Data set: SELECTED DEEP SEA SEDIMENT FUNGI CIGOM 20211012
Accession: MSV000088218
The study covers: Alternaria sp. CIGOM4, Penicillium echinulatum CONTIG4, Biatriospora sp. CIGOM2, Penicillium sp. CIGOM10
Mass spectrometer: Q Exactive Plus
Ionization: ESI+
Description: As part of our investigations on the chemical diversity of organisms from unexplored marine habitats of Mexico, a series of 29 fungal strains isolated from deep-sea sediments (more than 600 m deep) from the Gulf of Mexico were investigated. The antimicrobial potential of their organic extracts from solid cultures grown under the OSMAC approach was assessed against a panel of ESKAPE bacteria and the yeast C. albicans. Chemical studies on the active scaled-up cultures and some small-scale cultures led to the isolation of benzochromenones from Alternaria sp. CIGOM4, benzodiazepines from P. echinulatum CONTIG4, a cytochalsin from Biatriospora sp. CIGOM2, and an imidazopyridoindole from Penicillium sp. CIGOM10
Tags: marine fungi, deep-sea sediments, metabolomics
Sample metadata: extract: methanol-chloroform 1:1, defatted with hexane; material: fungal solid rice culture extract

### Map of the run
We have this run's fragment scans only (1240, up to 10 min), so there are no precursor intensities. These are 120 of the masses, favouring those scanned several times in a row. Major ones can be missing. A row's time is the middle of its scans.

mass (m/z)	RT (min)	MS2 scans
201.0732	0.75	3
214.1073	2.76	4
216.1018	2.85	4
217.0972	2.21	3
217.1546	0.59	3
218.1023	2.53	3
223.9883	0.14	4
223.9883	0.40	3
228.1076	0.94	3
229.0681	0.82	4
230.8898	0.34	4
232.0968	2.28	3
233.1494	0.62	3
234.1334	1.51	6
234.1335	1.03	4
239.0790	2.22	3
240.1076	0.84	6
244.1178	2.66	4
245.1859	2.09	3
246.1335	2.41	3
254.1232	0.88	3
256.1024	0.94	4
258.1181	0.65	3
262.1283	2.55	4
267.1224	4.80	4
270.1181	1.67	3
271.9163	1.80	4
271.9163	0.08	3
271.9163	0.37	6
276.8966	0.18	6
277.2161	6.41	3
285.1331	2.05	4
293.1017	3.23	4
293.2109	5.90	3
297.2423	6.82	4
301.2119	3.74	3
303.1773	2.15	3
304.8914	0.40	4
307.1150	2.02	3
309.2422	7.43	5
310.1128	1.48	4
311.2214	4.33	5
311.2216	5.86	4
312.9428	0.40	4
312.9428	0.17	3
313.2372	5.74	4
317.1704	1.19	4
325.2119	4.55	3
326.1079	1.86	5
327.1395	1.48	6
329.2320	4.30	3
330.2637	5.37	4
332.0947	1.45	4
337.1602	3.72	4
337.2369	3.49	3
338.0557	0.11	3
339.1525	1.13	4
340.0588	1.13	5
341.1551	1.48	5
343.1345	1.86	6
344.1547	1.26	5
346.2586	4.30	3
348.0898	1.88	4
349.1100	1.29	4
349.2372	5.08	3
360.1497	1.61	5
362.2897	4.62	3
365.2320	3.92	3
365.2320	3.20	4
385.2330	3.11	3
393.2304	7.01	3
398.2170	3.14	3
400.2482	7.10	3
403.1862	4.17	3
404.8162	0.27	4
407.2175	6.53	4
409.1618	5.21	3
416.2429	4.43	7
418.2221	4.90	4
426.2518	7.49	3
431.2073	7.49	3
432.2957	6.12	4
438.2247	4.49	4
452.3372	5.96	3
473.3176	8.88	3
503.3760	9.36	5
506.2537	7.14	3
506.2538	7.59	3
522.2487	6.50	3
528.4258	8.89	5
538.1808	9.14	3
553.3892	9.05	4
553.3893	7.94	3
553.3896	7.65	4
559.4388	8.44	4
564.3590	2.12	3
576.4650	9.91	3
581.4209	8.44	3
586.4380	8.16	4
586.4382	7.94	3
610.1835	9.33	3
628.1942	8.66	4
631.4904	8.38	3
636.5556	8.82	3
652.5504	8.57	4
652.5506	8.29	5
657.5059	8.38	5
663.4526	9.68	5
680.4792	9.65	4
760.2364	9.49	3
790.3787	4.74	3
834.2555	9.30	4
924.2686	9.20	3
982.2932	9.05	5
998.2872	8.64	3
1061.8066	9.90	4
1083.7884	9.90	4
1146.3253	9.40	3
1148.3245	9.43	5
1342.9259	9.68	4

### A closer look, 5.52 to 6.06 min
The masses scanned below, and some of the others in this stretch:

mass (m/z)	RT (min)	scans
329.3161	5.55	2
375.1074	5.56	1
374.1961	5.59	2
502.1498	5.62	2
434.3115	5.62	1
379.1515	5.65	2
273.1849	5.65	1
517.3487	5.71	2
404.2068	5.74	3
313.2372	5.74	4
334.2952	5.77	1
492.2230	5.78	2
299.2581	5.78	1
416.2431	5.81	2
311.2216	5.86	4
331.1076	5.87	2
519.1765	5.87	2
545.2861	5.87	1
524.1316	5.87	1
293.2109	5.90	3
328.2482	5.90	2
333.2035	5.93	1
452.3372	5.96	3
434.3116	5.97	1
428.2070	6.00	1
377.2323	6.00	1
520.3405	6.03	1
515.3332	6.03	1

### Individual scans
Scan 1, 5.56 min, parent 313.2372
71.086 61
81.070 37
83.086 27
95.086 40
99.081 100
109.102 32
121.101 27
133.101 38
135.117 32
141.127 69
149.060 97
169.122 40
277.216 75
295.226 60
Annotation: C18H33O4+; most likely C18H32O4 as [M+H]+. No structure assigned. Estimated probability 0.79.
Peak assignments: m/z 71.086 C5H11+ | m/z 81.070 C6H9+ | m/z 83.086 C6H11+ | m/z 95.086 C7H11+ | m/z 99.081 C6H11O+ | m/z 109.102 C8H13+ | m/z 121.101 C9H13+ | m/z 133.101 C10H13+ | m/z 135.117 C10H15+ | m/z 141.127 C9H17O+ | m/z 149.060 C9H9O2+ | m/z 169.122 C10H17O2+

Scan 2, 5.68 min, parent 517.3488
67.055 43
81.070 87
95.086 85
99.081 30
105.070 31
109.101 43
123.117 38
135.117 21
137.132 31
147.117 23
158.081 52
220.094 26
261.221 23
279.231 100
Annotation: By mass alone: 158.081 C7H12NO3+, 147.117 C11H15+, 137.132 C10H17+, 135.117 C10H15+, 123.117 C9H15+, 109.101 C8H13+, 105.070 C8H9+, 99.081 C6H11O+, 95.086 C7H11+, 81.070 C6H9+. No formula scored well. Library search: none.

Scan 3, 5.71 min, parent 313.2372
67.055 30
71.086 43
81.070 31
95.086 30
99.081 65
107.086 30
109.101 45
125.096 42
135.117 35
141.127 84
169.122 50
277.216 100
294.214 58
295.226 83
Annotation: Ion formula C18H33O4+; adduct and structure open. Estimated probability 1.00.
Peak assignments: m/z 67.055 C5H7+ | m/z 71.086 C5H11+ | m/z 81.070 C6H9+ | m/z 95.086 C7H11+ | m/z 99.081 C6H11O+ | m/z 107.086 C8H11+ | m/z 109.101 C8H13+ | m/z 125.096 C8H13O+ | m/z 135.117 C10H15+ | m/z 141.127 C9H17O+ | m/z 169.122 C10H17O2+ | m/z 277.216 C18H29O2+ (loss of 2 H2O)

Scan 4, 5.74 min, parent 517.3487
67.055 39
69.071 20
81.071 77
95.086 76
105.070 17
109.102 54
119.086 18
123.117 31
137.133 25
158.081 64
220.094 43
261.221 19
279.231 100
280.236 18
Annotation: By mass alone: 158.081 C7H12NO3+, 137.133 C10H17+, 123.117 C9H15+, 119.086 C9H11+, 109.102 C8H13+, 105.070 C8H9+, 95.086 C7H11+, 81.071 C6H9+. No formula scored well. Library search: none.

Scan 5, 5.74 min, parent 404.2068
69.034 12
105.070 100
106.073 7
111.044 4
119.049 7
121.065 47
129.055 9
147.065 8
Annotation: Ion formula C22H30NO6+; adduct and structure open. Estimated probability 1.00.
Peak assignments: m/z 69.034 C4H5O+ | m/z 105.070 C8H9+ | m/z 111.044 C6H7O2+ | m/z 119.049 C8H7O+ | m/z 121.065 C8H9O+ | m/z 129.055 C6H9O3+ | m/z 147.065 C6H11O4+

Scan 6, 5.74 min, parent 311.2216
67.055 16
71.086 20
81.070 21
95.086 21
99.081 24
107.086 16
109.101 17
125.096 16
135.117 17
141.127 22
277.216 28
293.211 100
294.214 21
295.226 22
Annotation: Ion formula C18H31O4+; adduct and structure open. Estimated probability 1.00.
Structure candidates for C18H30O4 [M+H]+, most likely first: 12-[(Z)-1-hydroxyhex-3-enoxy]dodeca-9,11-dienoic acid, CCC=CCC(O)OC=CC=CCCCCCCCC(=O)O 0.06 | something else 0.94
Peak assignments: m/z 67.055 C5H7+ | m/z 71.086 C5H11+ | m/z 81.070 C6H9+ | m/z 95.086 C7H11+ | m/z 99.081 C6H11O+ | m/z 107.086 C8H11+ | m/z 109.101 C8H13+ | m/z 125.096 C8H13O+ | m/z 135.117 C10H15+ | m/z 141.127 C9H17O+

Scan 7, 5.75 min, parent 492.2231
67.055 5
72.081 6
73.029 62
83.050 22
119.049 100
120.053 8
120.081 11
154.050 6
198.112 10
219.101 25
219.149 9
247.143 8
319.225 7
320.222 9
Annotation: By mass alone: 120.081 C8H10N+, 83.050 C5H7O+. No formula scored well. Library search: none.

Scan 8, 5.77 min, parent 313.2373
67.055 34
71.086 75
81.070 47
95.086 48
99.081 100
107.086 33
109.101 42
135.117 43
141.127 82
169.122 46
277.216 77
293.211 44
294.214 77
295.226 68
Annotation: Ion formula C18H33O4+; adduct and structure open. Estimated probability 1.00.
Peak assignments: m/z 67.055 C5H7+ | m/z 71.086 C5H11+ | m/z 81.070 C6H9+ | m/z 95.086 C7H11+ | m/z 99.081 C6H11O+ | m/z 107.086 C8H11+ | m/z 109.101 C8H13+ | m/z 135.117 C10H15+ | m/z 141.127 C9H17O+ | m/z 169.122 C10H17O2+ | m/z 277.216 C18H29O2+ (loss of 2 H2O)

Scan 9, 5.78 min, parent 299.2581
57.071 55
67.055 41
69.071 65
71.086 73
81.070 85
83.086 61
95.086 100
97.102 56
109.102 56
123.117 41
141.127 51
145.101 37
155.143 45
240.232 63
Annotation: By mass alone: 141.127 C9H17O+, 123.117 C9H15+, 109.102 C8H13+, 97.102 C7H13+, 95.086 C7H11+, 83.086 C6H11+, 81.070 C6H9+. No formula scored well. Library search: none.

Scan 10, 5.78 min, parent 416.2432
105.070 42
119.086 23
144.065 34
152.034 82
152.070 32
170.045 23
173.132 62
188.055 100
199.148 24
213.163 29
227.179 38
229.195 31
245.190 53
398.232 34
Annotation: C24H34NO5+; most likely C24H33NO5 as [M+H]+. No structure assigned. Estimated probability 0.95.
Peak assignments: m/z 105.070 C8H9+ | m/z 119.086 C9H11+ | m/z 144.065 C6H10NO3+ | m/z 152.034 C7H6NO3+ | m/z 152.070 C8H10NO2+ | m/z 170.045 C7H8NO4+ | m/z 173.132 C13H17+ | m/z 188.055 C7H10NO5+ | m/z 199.148 C15H19+ | m/z 213.163 C16H21+ | m/z 227.179 C17H23+ | m/z 229.195 C17H25+ | m/z 245.190 C17H25O+

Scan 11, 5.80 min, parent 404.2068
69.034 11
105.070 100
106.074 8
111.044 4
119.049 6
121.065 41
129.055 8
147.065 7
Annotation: Ion formula C22H30NO6+; adduct and structure open. Estimated probability 1.00.
Peak assignments: m/z 69.034 C4H5O+ | m/z 105.070 C8H9+ | m/z 111.044 C6H7O2+ | m/z 119.049 C8H7O+ | m/z 121.065 C8H9O+ | m/z 129.055 C6H9O3+ | m/z 147.065 C6H11O4+

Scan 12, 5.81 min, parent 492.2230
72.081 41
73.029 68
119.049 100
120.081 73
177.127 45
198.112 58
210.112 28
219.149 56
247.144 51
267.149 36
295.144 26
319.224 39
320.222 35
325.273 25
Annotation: By mass alone: 120.081 C8H10N+. No formula scored well. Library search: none.

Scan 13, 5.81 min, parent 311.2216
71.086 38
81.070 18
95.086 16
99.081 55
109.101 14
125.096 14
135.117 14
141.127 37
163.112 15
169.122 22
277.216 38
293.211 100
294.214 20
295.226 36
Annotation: Ion formula C18H31O4+; adduct and structure open. Estimated probability 1.00.
Peak assignments: m/z 71.086 C5H11+ | m/z 81.070 C6H9+ | m/z 95.086 C7H11+ | m/z 99.081 C6H11O+ | m/z 109.101 C8H13+ | m/z 125.096 C8H13O+ | m/z 135.117 C10H15+ | m/z 141.127 C9H17O+ | m/z 163.112 C11H15O+ | m/z 169.122 C10H17O2+

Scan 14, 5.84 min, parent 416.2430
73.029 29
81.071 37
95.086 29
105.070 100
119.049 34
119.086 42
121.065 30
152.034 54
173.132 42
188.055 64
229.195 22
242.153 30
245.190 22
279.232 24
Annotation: C24H34NO5+; most likely C24H33NO5 as [M+H]+. No structure assigned. Estimated probability 0.93.
Peak assignments: m/z 73.029 C3H5O2+ | m/z 81.071 C6H9+ | m/z 95.086 C7H11+ | m/z 105.070 C8H9+ | m/z 119.049 C8H7O+ | m/z 119.086 C9H11+ | m/z 121.065 C8H9O+ | m/z 152.034 C7H6NO3+ | m/z 173.132 C13H17+ | m/z 188.055 C7H10NO5+ | m/z 229.195 C17H25+ | m/z 245.190 C17H25O+ | m/z 279.232 C18H31O2+

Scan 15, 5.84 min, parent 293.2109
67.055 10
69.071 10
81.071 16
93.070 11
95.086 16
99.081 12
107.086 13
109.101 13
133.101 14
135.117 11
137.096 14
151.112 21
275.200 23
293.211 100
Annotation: Ion formula C18H29O3+; adduct and structure open. Estimated probability 1.00. Class: Fatty Acyls.
Peak assignments: m/z 67.055 C5H7+ | m/z 69.071 C5H9+ | m/z 81.071 C6H9+ | m/z 93.070 C7H9+ | m/z 95.086 C7H11+ | m/z 99.081 C6H11O+ | m/z 107.086 C8H11+ | m/z 109.101 C8H13+ | m/z 133.101 C10H13+ | m/z 135.117 C10H15+ | m/z 137.096 C9H13O+ | m/z 151.112 C10H15O+ | m/z 275.200 C18H27O2+ (loss of H2O) | m/z 293.211 C18H29O3+ (precursor)

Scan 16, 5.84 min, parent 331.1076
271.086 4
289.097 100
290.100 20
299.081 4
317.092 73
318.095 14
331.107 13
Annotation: C20H15N2O3+; most likely C20H14N2O3 as [M+H]+. No structure assigned.

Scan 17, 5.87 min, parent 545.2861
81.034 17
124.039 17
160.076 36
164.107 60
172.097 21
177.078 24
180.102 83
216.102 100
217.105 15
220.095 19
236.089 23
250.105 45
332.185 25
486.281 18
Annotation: By mass alone: 172.097 C8H14NO3+, 124.039 C6H6NO2+, 81.034 C5H5O+. No formula scored well. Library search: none.

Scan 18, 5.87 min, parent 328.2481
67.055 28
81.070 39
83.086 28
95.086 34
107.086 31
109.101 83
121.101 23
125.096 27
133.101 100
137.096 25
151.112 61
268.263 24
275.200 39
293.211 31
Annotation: Ion formula C18H34NO4+; adduct and structure open. Estimated probability 1.00.
Peak assignments: m/z 67.055 C5H7+ | m/z 81.070 C6H9+ | m/z 83.086 C6H11+ | m/z 95.086 C7H11+ | m/z 107.086 C8H11+ | m/z 109.101 C8H13+ | m/z 121.101 C9H13+ | m/z 125.096 C8H13O+ | m/z 133.101 C10H13+ | m/z 137.096 C9H13O+ | m/z 151.112 C10H15O+ | m/z 275.200 C18H27O2+ (loss of 2 H2O + NH3) | m/z 293.211 C18H29O3+ (loss of H2O + NH3)

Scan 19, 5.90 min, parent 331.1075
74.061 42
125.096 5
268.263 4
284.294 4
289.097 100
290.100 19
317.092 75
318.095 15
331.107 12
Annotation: C20H15N2O3+; most likely C20H14N2O3 as [M+H]+. No structure assigned.

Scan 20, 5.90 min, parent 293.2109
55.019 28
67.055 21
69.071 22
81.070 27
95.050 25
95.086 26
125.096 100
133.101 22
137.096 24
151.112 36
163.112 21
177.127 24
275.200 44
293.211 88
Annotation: Ion formula C18H29O3+; adduct and structure open. Estimated probability 1.00. Class: Fatty Acyls.
Peak assignments: m/z 55.019 C3H3O+ | m/z 67.055 C5H7+ | m/z 69.071 C5H9+ | m/z 81.070 C6H9+ | m/z 95.050 C6H7O+ | m/z 95.086 C7H11+ | m/z 125.096 C8H13O+ | m/z 133.101 C10H13+ | m/z 137.096 C9H13O+ | m/z 151.112 C10H15O+ | m/z 163.112 C11H15O+ | m/z 177.127 C12H17O+ | m/z 275.200 C18H27O2+ (loss of H2O) | m/z 293.211 C18H29O3+ (precursor)

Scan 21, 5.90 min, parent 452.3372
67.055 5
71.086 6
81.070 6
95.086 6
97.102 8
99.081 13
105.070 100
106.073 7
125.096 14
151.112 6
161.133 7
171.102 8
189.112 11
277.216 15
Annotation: Formula candidates: C26H46NO5+, score 0.77. Assuming C26H46NO5+: peaks explained: 189.112 C9H17O4+, 171.102 C9H15O3+, 161.133 C12H17+, 151.112 C10H15O+, 125.096 C8H13O+, 105.070 C8H9+, 99.081 C6H11O+, 97.102 C7H13+, 95.086 C7H11+, 81.070 C6H9+, 71.086 C5H11+, 67.055 C5H7+. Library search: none.

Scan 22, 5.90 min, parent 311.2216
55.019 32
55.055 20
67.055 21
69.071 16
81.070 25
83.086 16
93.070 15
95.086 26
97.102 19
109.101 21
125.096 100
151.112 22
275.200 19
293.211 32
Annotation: Ion formula C18H31O4+; adduct and structure open. Estimated probability 1.00.
Peak assignments: m/z 55.019 C3H3O+ | m/z 55.055 C4H7+ | m/z 67.055 C5H7+ | m/z 69.071 C5H9+ | m/z 81.070 C6H9+ | m/z 83.086 C6H11+ | m/z 93.070 C7H9+ | m/z 95.086 C7H11+ | m/z 97.102 C7H13+ | m/z 109.101 C8H13+ | m/z 125.096 C8H13O+ | m/z 151.112 C10H15O+

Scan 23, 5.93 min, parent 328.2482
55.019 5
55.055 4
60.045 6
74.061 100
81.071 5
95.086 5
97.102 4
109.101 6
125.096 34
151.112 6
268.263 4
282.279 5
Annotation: Ion formula C18H34NO4+; adduct and structure open. Estimated probability 1.00.
Peak assignments: m/z 55.019 C3H3O+ | m/z 55.055 C4H7+ | m/z 81.071 C6H9+ | m/z 95.086 C7H11+ | m/z 97.102 C7H13+ | m/z 109.101 C8H13+ | m/z 125.096 C8H13O+ | m/z 151.112 C10H15O+

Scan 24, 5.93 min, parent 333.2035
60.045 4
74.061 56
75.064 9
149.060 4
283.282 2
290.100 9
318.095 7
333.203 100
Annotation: Ion formula C18H30NaO4+; adduct and structure open. This ion alone may not settle the call.

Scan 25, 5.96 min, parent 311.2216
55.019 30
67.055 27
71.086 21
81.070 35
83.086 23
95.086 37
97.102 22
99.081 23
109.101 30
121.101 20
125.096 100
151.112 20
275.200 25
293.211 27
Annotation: Ion formula C18H31O4+; adduct and structure open. Estimated probability 1.00.
Structure candidates for C18H30O4 [M+H]+, most likely first: Sterebin A, CC(=O)C=CC1C(C)(O)C(O)C(O)C2C(C)(C)CCCC21C 0.10 | something else 0.90
Peak assignments: m/z 55.019 C3H3O+ | m/z 67.055 C5H7+ | m/z 71.086 C5H11+ | m/z 81.070 C6H9+ | m/z 83.086 C6H11+ | m/z 95.086 C7H11+ | m/z 97.102 C7H13+ | m/z 99.081 C6H11O+ | m/z 109.101 C8H13+ | m/z 121.101 C9H13+ | m/z 125.096 C8H13O+ | m/z 151.112 C10H15O+ | m/z 293.211 C18H29O3+ (loss of H2O)

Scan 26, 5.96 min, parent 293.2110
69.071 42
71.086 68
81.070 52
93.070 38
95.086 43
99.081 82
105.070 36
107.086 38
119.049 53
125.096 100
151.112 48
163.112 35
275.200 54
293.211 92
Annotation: Ion formula C18H29O3+; adduct and structure open. Estimated probability 1.00.
Peak assignments: m/z 69.071 C5H9+ | m/z 71.086 C5H11+ | m/z 81.070 C6H9+ | m/z 93.070 C7H9+ | m/z 95.086 C7H11+ | m/z 99.081 C6H11O+ | m/z 105.070 C8H9+ | m/z 107.086 C8H11+ | m/z 119.049 C8H7O+ | m/z 125.096 C8H13O+ | m/z 151.112 C10H15O+ | m/z 163.112 C11H15O+ | m/z 275.200 C18H27O2+ (loss of H2O) | m/z 293.211 C18H29O3+ (precursor)

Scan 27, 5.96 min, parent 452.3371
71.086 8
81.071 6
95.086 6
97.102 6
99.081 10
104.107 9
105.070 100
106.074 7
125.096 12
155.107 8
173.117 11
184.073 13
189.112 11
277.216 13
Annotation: Formula candidates: C26H46NO5+, score 0.79. Assuming C26H46NO5+: assigned ions: 189.112 C9H17O4+, 173.117 C9H17O3+, 155.107 C9H15O2+, 125.096 C8H13O+, 105.070 C8H9+, 104.107 C5H14NO+, 99.081 C6H11O+, 97.102 C7H13+, 95.086 C7H11+, 81.071 C6H9+, 71.086 C5H11+. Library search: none.

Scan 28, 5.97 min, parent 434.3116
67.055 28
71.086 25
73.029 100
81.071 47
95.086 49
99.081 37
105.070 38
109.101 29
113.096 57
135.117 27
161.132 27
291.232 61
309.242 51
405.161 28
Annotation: By mass alone: 161.132 C12H17+, 135.117 C10H15+, 113.096 C7H13O+, 109.101 C8H13+, 105.070 C8H9+, 99.081 C6H11O+, 95.086 C7H11+, 81.071 C6H9+. No formula scored well. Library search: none.

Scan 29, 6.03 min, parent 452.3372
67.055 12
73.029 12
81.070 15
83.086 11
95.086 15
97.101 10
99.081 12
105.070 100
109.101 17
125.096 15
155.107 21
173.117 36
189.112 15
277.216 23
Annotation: Tentative composition C26H46NO5+. The call may need more than this one scan. Estimated probability 0.52.
Structure candidates for C26H42O5 [M+NH4]+, most likely first: CC(=O)OC1CC2C(CCC3CC(O)CCC32C)C2CCC(C(C)CCC(=O)O)C12C 0.07 | CC(=O)OC1CC2CC(O)CCC2(C)C2CCC3(C)C(C(C)CCC(=O)O)CCC3C12 0.07 | something else 0.86
Peak assignments: m/z 67.055 C5H7+ | m/z 73.029 C3H5O2+ | m/z 81.070 C6H9+ | m/z 83.086 C6H11+ | m/z 95.086 C7H11+ | m/z 97.101 C7H13+ | m/z 99.081 C6H11O+ | m/z 105.070 C8H9+ | m/z 109.101 C8H13+ | m/z 125.096 C8H13O+ | m/z 155.107 C9H15O2+ | m/z 173.117 C9H17O3+ | m/z 189.112 C9H17O4+

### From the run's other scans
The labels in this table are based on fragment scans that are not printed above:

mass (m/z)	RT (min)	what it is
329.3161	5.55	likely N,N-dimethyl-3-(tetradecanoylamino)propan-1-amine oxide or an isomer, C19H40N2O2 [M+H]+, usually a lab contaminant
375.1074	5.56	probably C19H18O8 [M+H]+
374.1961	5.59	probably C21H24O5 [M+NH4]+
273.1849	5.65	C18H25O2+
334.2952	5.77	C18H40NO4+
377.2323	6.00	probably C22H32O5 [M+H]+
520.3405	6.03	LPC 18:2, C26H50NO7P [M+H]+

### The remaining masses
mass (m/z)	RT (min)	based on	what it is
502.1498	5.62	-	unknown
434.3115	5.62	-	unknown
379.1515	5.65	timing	probably [M+Na]+ of the molecule that gives 374.1961 (C21H24O5)
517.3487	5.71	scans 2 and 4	unknown
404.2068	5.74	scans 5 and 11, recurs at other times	C22H30NO6+ (perhaps background, or a peak's tail)
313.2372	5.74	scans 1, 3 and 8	probably C18H32O4 [M+H]+
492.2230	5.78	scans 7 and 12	unknown
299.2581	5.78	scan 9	unknown
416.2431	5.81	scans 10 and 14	probably C24H33NO5 [M+H]+
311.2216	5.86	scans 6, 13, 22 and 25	C18H31O4+
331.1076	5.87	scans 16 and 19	probably C20H14N2O3 [M+H]+
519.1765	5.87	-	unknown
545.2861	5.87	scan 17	unknown
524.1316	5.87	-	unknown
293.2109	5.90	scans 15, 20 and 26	C18H29O3+
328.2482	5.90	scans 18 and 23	C18H34NO4+
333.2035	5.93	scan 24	probably C18H30NaO4+
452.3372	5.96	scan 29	tentatively C26H46NO5+
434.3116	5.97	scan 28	unknown
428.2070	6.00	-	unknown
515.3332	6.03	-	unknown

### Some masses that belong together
- At 5.59 min, 2 masses probably come from one molecule, C21H24O5: 374.1961 [M+NH4]+ and 379.1515 [M+Na]+.